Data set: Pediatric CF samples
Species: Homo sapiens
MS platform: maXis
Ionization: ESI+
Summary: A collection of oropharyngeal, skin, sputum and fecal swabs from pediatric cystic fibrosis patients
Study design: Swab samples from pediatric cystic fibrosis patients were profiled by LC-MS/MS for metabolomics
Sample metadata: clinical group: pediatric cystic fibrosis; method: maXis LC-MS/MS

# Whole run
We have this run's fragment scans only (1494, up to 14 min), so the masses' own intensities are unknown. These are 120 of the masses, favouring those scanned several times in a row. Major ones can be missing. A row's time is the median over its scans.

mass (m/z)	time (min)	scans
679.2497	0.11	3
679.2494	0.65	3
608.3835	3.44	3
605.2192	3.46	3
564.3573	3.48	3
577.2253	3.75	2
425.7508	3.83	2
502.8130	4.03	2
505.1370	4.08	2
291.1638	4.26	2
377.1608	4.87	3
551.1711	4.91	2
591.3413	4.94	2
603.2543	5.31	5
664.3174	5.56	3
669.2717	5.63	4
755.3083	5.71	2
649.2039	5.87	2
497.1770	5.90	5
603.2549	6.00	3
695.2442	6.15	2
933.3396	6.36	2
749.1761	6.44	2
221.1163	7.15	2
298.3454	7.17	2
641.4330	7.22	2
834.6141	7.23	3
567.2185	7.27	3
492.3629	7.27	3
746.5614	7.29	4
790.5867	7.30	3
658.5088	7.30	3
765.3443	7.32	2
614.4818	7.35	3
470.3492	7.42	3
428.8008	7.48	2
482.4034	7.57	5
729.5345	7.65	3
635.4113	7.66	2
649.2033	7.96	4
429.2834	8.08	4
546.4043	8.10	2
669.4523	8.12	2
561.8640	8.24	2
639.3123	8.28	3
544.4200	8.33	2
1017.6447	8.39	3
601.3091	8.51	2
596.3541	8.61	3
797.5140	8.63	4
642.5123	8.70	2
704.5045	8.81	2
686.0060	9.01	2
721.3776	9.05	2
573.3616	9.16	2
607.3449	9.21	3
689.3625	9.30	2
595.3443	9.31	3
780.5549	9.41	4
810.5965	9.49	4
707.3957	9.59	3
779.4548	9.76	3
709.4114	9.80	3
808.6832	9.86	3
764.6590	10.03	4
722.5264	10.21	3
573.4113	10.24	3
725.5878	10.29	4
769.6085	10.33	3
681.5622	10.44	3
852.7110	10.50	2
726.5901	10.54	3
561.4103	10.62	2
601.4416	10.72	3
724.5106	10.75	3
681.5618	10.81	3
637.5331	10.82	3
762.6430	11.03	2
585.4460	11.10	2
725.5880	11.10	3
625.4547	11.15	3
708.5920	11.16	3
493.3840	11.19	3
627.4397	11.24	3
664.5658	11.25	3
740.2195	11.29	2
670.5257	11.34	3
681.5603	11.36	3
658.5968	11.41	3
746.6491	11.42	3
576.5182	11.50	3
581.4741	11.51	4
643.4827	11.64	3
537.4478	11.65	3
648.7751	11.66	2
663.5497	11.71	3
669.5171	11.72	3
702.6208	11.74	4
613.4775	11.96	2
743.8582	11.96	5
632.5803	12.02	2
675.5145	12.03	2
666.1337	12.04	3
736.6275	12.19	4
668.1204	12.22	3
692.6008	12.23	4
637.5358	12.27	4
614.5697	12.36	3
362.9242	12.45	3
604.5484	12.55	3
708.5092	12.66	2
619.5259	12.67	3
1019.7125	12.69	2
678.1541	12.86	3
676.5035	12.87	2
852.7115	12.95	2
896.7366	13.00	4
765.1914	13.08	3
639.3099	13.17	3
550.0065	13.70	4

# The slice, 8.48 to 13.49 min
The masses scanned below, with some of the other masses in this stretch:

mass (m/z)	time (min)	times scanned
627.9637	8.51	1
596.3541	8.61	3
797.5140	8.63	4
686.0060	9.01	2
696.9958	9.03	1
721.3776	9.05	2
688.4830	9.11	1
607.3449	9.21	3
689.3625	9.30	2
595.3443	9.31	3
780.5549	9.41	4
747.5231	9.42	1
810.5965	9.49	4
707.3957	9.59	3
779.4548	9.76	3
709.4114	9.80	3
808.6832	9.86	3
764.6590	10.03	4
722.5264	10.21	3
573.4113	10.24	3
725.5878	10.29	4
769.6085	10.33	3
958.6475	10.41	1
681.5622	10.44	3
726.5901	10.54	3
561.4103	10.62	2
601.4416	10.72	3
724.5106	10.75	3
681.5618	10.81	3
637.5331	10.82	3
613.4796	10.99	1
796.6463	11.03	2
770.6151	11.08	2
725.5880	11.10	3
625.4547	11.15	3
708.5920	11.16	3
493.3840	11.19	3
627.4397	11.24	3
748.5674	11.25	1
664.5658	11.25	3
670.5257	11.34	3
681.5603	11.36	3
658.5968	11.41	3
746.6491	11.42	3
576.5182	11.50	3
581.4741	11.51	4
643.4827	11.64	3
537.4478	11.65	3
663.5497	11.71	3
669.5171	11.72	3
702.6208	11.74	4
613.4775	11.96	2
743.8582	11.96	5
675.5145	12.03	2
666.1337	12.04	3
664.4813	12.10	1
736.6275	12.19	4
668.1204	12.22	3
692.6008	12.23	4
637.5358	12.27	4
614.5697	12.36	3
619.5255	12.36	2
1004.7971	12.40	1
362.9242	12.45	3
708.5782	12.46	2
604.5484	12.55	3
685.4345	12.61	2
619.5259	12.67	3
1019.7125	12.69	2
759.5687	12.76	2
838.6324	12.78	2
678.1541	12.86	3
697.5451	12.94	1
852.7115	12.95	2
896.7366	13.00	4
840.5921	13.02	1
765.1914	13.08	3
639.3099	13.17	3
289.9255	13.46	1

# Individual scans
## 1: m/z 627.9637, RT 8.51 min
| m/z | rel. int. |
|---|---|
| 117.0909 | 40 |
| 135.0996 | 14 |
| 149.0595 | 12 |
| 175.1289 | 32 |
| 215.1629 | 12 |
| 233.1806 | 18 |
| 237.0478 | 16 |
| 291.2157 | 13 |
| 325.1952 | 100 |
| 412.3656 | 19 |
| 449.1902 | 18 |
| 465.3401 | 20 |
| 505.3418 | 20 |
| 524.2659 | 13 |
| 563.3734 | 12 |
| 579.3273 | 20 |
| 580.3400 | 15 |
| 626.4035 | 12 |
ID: By mass alone: 117.0909 C6H13O2+.

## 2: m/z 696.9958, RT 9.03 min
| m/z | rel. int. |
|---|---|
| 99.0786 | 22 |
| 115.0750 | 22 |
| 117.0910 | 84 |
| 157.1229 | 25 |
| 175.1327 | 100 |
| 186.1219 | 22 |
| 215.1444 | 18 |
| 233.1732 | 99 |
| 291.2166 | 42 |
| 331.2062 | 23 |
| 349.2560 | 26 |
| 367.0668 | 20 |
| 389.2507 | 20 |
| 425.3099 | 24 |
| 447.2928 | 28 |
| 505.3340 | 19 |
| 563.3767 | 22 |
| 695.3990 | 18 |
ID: By mass alone: 117.0910 C6H13O2+, 115.0750 C6H11O2+.

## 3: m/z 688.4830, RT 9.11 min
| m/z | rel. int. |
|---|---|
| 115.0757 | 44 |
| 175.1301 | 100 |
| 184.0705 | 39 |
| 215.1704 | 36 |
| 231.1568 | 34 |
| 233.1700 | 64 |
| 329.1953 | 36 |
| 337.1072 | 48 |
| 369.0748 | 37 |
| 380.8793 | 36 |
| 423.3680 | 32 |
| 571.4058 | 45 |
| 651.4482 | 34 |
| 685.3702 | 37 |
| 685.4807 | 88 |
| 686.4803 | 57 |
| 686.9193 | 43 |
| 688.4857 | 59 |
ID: By mass alone: 115.0757 C6H11O2+.

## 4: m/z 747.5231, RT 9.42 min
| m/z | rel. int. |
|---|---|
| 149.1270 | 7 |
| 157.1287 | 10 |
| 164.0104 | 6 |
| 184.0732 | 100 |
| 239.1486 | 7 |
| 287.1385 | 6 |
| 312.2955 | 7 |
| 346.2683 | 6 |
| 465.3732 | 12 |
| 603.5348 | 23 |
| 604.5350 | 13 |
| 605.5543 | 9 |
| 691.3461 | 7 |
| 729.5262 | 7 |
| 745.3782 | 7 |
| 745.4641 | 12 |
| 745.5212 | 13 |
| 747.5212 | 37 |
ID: Unassigned.

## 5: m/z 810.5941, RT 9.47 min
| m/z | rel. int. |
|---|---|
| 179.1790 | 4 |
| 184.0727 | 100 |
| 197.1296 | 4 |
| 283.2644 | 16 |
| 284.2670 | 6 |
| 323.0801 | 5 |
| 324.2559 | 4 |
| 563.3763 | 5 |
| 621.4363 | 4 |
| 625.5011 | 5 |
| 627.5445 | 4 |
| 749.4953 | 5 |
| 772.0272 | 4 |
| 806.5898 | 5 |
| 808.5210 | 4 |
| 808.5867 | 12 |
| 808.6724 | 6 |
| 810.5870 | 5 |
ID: Lipid: PC 38:4 (C46H84NO8P, [M+H]+). Sum composition; the individual chains are not resolved.

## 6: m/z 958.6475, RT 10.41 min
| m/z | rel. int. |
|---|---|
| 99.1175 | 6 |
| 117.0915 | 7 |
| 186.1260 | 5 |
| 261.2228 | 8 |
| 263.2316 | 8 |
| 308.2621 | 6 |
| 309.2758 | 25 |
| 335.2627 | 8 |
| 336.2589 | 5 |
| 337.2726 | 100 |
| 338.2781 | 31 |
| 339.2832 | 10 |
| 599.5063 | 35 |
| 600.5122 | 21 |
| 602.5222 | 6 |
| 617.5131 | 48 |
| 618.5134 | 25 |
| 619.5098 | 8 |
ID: Assigned product ions: 619.5098 C35H71O8+, 617.5131 C39H69O5+, 337.2726 C21H37O3+, 117.0915 C6H13O2+. DGDG 18:2_18:2, C51H88O15, [M+NH4]+; digalactosyldiacylglycerol by its class-specific fragments.

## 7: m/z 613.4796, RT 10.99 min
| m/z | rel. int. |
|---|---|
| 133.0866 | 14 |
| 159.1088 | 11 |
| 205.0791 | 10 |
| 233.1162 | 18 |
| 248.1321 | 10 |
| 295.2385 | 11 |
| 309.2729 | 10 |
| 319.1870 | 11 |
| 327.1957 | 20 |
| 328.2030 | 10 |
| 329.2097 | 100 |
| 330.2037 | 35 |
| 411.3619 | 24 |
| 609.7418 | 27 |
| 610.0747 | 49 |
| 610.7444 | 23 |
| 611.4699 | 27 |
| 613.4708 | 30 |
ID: Assigned ions: 411.3619 C29H47O+, 329.2097 C21H29O3+, 327.1957 C21H27O3+, 233.1162 C14H17O3+. Best ion formula, uncertain: C39H65O5+.

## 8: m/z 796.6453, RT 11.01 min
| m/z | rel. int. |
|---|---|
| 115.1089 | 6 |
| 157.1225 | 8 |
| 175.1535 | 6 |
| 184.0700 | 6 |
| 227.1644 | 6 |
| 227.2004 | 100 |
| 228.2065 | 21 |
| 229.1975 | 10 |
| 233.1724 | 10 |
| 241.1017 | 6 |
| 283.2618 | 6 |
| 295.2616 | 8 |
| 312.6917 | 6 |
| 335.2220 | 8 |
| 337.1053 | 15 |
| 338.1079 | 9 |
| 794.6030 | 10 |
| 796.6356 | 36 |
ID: By mass alone: 157.1225 C9H17O2+.

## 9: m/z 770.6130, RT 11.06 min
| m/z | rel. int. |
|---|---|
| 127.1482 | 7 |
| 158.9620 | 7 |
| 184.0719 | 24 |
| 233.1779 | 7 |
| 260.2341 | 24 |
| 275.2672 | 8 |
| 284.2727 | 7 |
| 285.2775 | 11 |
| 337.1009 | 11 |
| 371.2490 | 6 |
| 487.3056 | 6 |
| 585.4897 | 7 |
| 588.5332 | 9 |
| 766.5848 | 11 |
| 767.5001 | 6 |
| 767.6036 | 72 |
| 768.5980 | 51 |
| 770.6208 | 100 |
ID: By mass alone: 127.1482 C9H19+.

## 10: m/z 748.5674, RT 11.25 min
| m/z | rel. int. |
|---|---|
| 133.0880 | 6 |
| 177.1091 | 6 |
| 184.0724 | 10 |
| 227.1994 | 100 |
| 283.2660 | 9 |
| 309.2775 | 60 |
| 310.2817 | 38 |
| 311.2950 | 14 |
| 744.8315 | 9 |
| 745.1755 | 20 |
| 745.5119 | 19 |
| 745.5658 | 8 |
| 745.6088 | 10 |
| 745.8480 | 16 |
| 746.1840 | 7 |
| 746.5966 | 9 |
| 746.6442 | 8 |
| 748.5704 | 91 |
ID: Likely the lipid HexCer 36:2;O2 (C42H79NO8, [M+Na]+). This ion alone may not settle the call. Estimated probability 0.85.

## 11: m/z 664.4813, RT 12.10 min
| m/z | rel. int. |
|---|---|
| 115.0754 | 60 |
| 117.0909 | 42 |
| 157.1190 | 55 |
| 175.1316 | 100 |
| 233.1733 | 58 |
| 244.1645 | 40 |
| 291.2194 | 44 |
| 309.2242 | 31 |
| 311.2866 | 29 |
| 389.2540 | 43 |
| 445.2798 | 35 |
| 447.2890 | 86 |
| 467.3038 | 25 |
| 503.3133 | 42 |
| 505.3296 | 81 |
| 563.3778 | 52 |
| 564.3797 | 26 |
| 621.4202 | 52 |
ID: By mass alone: 117.0909 C6H13O2+, 115.0754 C6H11O2+.

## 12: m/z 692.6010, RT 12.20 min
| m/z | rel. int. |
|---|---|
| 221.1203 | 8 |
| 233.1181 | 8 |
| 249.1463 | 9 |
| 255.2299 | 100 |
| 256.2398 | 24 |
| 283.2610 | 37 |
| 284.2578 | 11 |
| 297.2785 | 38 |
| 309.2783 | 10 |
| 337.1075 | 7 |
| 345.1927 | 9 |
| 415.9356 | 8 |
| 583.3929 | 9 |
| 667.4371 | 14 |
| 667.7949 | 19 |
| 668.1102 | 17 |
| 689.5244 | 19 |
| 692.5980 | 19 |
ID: Tentative formulas, best first: C39H82NO8+ 0.63.

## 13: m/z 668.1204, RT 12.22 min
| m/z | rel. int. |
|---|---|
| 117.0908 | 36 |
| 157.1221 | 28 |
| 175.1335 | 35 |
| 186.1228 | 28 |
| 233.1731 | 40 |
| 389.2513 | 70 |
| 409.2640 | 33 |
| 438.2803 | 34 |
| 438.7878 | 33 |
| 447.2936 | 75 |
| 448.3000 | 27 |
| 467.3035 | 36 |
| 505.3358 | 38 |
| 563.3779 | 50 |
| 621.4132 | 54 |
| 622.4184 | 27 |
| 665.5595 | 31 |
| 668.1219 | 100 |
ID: By mass alone: 157.1221 C9H17O2+, 117.0908 C6H13O2+.

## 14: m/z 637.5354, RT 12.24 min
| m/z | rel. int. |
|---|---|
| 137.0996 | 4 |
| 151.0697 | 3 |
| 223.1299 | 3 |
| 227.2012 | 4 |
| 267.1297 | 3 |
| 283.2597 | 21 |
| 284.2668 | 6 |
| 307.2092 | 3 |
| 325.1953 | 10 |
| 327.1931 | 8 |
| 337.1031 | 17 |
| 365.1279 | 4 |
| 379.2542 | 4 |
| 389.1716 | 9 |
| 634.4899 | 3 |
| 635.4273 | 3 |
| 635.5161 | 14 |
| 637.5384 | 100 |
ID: Best ion formula, uncertain: C39H73O6+. This scan alone may not settle the call.

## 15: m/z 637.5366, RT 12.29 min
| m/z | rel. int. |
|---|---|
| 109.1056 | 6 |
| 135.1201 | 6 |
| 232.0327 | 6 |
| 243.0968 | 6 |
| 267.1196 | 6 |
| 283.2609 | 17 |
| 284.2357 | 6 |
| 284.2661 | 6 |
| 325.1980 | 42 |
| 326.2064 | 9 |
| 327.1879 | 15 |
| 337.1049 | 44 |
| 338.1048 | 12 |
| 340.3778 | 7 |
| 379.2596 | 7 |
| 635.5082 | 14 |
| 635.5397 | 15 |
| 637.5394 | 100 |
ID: Best ion formula, uncertain: C39H73O6+. This scan alone may not settle the call.

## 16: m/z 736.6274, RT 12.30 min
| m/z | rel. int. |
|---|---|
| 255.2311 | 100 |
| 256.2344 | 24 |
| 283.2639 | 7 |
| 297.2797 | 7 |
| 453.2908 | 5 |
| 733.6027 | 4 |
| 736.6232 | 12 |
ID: Tentative formulas, best first: C41H86NO9+ 0.16.

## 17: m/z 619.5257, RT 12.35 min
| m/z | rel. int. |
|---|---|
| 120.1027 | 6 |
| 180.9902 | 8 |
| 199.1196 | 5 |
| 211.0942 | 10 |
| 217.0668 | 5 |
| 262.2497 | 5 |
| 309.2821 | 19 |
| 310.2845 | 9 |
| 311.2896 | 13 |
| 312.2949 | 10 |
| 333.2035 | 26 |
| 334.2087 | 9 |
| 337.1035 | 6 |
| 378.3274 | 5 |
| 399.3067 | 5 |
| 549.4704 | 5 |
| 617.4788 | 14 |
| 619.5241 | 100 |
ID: Best ion formula, uncertain: C39H71O5+. This scan alone may not settle the call.

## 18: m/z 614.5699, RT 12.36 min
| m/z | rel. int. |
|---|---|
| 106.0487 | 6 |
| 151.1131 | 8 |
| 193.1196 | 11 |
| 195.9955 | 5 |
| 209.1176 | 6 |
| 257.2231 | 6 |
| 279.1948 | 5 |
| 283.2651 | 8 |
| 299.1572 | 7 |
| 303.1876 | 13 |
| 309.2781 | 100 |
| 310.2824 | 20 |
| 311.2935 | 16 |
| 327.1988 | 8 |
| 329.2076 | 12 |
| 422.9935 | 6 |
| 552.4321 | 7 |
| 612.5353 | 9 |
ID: Best ion formula, uncertain: C37H76NO5+. Estimated probability 0.82.

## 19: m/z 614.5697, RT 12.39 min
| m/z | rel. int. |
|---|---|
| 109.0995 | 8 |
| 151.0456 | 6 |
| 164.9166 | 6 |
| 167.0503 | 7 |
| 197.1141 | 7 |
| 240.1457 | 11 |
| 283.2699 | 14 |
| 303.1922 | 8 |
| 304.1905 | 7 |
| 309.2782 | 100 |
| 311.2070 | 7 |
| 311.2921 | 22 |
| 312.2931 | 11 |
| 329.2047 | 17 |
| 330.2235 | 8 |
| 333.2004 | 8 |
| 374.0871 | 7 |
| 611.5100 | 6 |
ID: Assigned product ions: 311.2921 C20H39O2+, 309.2782 C20H37O2+. Best ion formula, uncertain: C37H76NO5+.

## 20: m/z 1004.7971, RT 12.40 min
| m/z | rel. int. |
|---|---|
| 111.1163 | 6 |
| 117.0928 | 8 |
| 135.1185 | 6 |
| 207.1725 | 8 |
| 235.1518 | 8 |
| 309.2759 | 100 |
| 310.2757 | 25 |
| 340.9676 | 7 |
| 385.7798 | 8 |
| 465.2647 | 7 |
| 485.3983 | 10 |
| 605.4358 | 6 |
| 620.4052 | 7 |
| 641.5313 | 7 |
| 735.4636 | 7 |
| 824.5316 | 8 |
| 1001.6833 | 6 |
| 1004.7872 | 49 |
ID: By mass alone: 111.1163 C8H15+.

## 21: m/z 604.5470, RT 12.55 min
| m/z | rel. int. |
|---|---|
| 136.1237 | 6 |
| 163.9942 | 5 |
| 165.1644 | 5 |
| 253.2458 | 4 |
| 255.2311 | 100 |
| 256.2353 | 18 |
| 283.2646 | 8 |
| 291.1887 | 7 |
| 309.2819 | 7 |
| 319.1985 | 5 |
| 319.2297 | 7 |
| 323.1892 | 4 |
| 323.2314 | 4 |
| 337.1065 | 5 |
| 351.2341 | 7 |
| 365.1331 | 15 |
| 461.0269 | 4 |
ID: Best ion formula, uncertain: C35H74NO6+. Estimated probability 0.66.
Structure candidates for C35H70O6 [M+NH4]+, most likely first: CCCCCCCCCCCCCOCCOCCOCCOCCOC(=O)CCCCCCCCCCCCC (in silico), p=17% | none of these, p=83%

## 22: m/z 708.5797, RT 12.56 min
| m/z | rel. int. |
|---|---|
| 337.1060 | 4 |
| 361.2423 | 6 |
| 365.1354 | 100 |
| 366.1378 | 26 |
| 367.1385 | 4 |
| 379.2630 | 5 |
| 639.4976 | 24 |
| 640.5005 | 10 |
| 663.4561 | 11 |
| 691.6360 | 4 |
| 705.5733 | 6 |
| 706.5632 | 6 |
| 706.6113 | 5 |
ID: Tentative formulas, best first: C39H84NO5P2+ 0.09.

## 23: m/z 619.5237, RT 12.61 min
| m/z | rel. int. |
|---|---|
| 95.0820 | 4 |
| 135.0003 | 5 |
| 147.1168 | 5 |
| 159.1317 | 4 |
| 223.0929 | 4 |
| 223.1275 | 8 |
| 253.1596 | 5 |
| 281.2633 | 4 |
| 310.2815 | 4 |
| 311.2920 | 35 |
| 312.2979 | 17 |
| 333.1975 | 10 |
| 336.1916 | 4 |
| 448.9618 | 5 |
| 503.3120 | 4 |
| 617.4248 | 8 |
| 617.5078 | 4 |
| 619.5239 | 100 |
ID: Best ion formula, uncertain: C39H71O5+. This scan alone may not settle the call.

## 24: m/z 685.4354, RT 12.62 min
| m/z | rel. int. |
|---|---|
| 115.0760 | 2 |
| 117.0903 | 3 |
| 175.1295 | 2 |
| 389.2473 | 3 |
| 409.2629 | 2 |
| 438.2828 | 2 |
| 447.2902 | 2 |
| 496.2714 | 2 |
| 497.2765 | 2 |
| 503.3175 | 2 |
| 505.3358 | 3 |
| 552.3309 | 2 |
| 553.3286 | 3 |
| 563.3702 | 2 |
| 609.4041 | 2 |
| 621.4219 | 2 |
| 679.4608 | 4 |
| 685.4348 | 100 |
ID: Mass differences fit CH2O2 + H2O to 621.4219. Composition C42H63NaO4P+; not identified further. This ion alone may not settle the call.

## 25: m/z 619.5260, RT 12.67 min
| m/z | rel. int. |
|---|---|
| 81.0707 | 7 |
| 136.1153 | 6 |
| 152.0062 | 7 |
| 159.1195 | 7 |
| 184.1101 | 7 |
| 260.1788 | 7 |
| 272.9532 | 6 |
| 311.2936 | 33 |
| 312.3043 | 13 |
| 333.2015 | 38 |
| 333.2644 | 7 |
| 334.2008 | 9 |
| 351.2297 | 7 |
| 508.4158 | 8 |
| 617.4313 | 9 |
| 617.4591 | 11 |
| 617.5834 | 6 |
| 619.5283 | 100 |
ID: Best ion formula, uncertain: C39H71O5+. This scan alone may not settle the call.

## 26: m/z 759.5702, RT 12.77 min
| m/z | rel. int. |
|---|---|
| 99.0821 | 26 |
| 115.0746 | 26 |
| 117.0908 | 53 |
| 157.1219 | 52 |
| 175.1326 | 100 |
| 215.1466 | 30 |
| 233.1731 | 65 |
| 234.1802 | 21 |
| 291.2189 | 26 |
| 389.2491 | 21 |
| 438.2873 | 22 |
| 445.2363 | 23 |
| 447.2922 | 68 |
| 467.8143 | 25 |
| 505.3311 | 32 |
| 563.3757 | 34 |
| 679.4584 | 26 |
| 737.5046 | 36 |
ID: By mass alone: 157.1219 C9H17O2+, 117.0908 C6H13O2+.

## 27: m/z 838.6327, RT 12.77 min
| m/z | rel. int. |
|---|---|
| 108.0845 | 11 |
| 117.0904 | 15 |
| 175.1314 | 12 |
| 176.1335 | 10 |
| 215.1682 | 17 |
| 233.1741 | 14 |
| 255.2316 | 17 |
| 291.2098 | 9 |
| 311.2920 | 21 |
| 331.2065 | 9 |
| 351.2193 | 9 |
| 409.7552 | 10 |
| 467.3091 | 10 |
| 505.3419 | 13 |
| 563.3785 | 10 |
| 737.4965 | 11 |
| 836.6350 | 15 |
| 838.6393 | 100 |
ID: Best ion formula, uncertain: C46H89NNaO10+. This ion alone may not settle the call.

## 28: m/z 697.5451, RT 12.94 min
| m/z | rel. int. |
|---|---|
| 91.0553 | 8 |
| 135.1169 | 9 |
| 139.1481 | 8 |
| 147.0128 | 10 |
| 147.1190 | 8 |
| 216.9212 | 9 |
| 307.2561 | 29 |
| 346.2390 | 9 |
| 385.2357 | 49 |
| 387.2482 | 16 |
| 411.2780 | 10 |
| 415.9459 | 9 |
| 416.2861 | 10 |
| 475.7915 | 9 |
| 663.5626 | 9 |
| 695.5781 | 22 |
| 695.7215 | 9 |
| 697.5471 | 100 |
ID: By mass alone: 139.1481 C10H19+, 135.1169 C10H15+.

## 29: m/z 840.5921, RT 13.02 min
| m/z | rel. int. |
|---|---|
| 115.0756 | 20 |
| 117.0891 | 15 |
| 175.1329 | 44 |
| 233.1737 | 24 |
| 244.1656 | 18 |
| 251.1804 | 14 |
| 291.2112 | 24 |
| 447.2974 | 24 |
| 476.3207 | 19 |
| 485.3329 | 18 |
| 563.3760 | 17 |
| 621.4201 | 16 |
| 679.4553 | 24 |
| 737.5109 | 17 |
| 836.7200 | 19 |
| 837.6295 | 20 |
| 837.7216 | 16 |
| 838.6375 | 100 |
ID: By mass alone: 115.0756 C6H11O2+.

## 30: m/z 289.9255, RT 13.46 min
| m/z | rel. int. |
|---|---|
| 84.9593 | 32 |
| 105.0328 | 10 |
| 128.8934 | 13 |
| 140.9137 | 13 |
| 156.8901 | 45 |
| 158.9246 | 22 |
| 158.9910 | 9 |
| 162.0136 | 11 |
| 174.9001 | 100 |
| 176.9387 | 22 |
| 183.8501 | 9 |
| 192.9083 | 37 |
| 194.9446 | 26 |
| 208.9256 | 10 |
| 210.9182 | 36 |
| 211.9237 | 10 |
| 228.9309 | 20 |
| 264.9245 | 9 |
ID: Likely inorganic or metal-containing ion. Estimated probability 0.65.

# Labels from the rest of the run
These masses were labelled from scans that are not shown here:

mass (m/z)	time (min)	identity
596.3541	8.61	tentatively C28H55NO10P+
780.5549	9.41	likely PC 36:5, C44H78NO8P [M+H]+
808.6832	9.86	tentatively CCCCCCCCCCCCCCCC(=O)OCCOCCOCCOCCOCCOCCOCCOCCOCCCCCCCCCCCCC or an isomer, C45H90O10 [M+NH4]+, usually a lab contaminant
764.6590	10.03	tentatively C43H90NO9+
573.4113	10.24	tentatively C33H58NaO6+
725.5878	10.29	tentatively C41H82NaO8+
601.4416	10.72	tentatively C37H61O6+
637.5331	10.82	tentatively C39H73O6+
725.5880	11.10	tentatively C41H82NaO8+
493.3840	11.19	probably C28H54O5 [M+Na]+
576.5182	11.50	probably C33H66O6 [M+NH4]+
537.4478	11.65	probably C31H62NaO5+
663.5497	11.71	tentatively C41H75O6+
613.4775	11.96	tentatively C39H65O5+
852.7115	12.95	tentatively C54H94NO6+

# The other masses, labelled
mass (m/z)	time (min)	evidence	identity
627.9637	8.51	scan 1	unknown
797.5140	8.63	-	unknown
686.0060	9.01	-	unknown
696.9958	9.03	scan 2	unknown
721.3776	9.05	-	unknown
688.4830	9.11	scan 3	unknown
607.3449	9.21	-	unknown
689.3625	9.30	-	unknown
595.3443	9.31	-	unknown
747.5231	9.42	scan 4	unknown
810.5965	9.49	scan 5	PC 38:4, C46H84NO8P [M+H]+
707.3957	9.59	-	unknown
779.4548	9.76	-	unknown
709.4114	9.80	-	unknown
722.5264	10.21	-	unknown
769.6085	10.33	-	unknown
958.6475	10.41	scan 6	DGDG 18:2_18:2, C51H88O15 [M+NH4]+
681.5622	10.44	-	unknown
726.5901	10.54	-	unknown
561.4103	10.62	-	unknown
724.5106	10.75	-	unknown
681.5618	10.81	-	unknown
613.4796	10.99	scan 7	tentatively C39H65O5+
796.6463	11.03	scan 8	unknown
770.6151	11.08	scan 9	unknown
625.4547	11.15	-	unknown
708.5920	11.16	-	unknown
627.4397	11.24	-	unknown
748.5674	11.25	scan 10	likely HexCer 36:2;O2, C42H79NO8 [M+Na]+
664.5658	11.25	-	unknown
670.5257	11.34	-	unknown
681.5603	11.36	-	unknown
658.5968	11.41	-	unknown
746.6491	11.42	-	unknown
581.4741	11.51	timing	probably [M+Na]+ of the molecule that gives 576.5182 (C33H66O6)
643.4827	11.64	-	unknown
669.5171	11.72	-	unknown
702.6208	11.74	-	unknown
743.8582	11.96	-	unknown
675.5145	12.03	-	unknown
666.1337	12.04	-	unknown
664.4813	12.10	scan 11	unknown
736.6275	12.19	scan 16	unknown
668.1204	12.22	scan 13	unknown
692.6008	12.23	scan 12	unknown
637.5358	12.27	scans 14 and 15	tentatively C39H73O6+
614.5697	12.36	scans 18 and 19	tentatively C37H76NO5+
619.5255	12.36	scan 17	tentatively C39H71O5+
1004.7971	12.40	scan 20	unknown
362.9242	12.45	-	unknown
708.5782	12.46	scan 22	unknown
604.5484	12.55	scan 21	tentatively C35H74NO6+
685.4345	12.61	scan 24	probably C42H63NaO4P+
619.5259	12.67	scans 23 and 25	tentatively C39H71O5+
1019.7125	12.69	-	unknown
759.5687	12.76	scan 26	unknown
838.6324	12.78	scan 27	tentatively C46H89NNaO10+
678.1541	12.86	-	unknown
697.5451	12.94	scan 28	unknown
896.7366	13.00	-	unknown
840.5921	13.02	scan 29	unknown
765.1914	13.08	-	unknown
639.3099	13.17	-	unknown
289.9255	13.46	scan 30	probably an inorganic or metal-containing ion

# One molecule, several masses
- At 11.50 min, 2 masses probably come from one molecule, C33H66O6: 576.5182 [M+NH4]+ and 581.4741 [M+Na]+.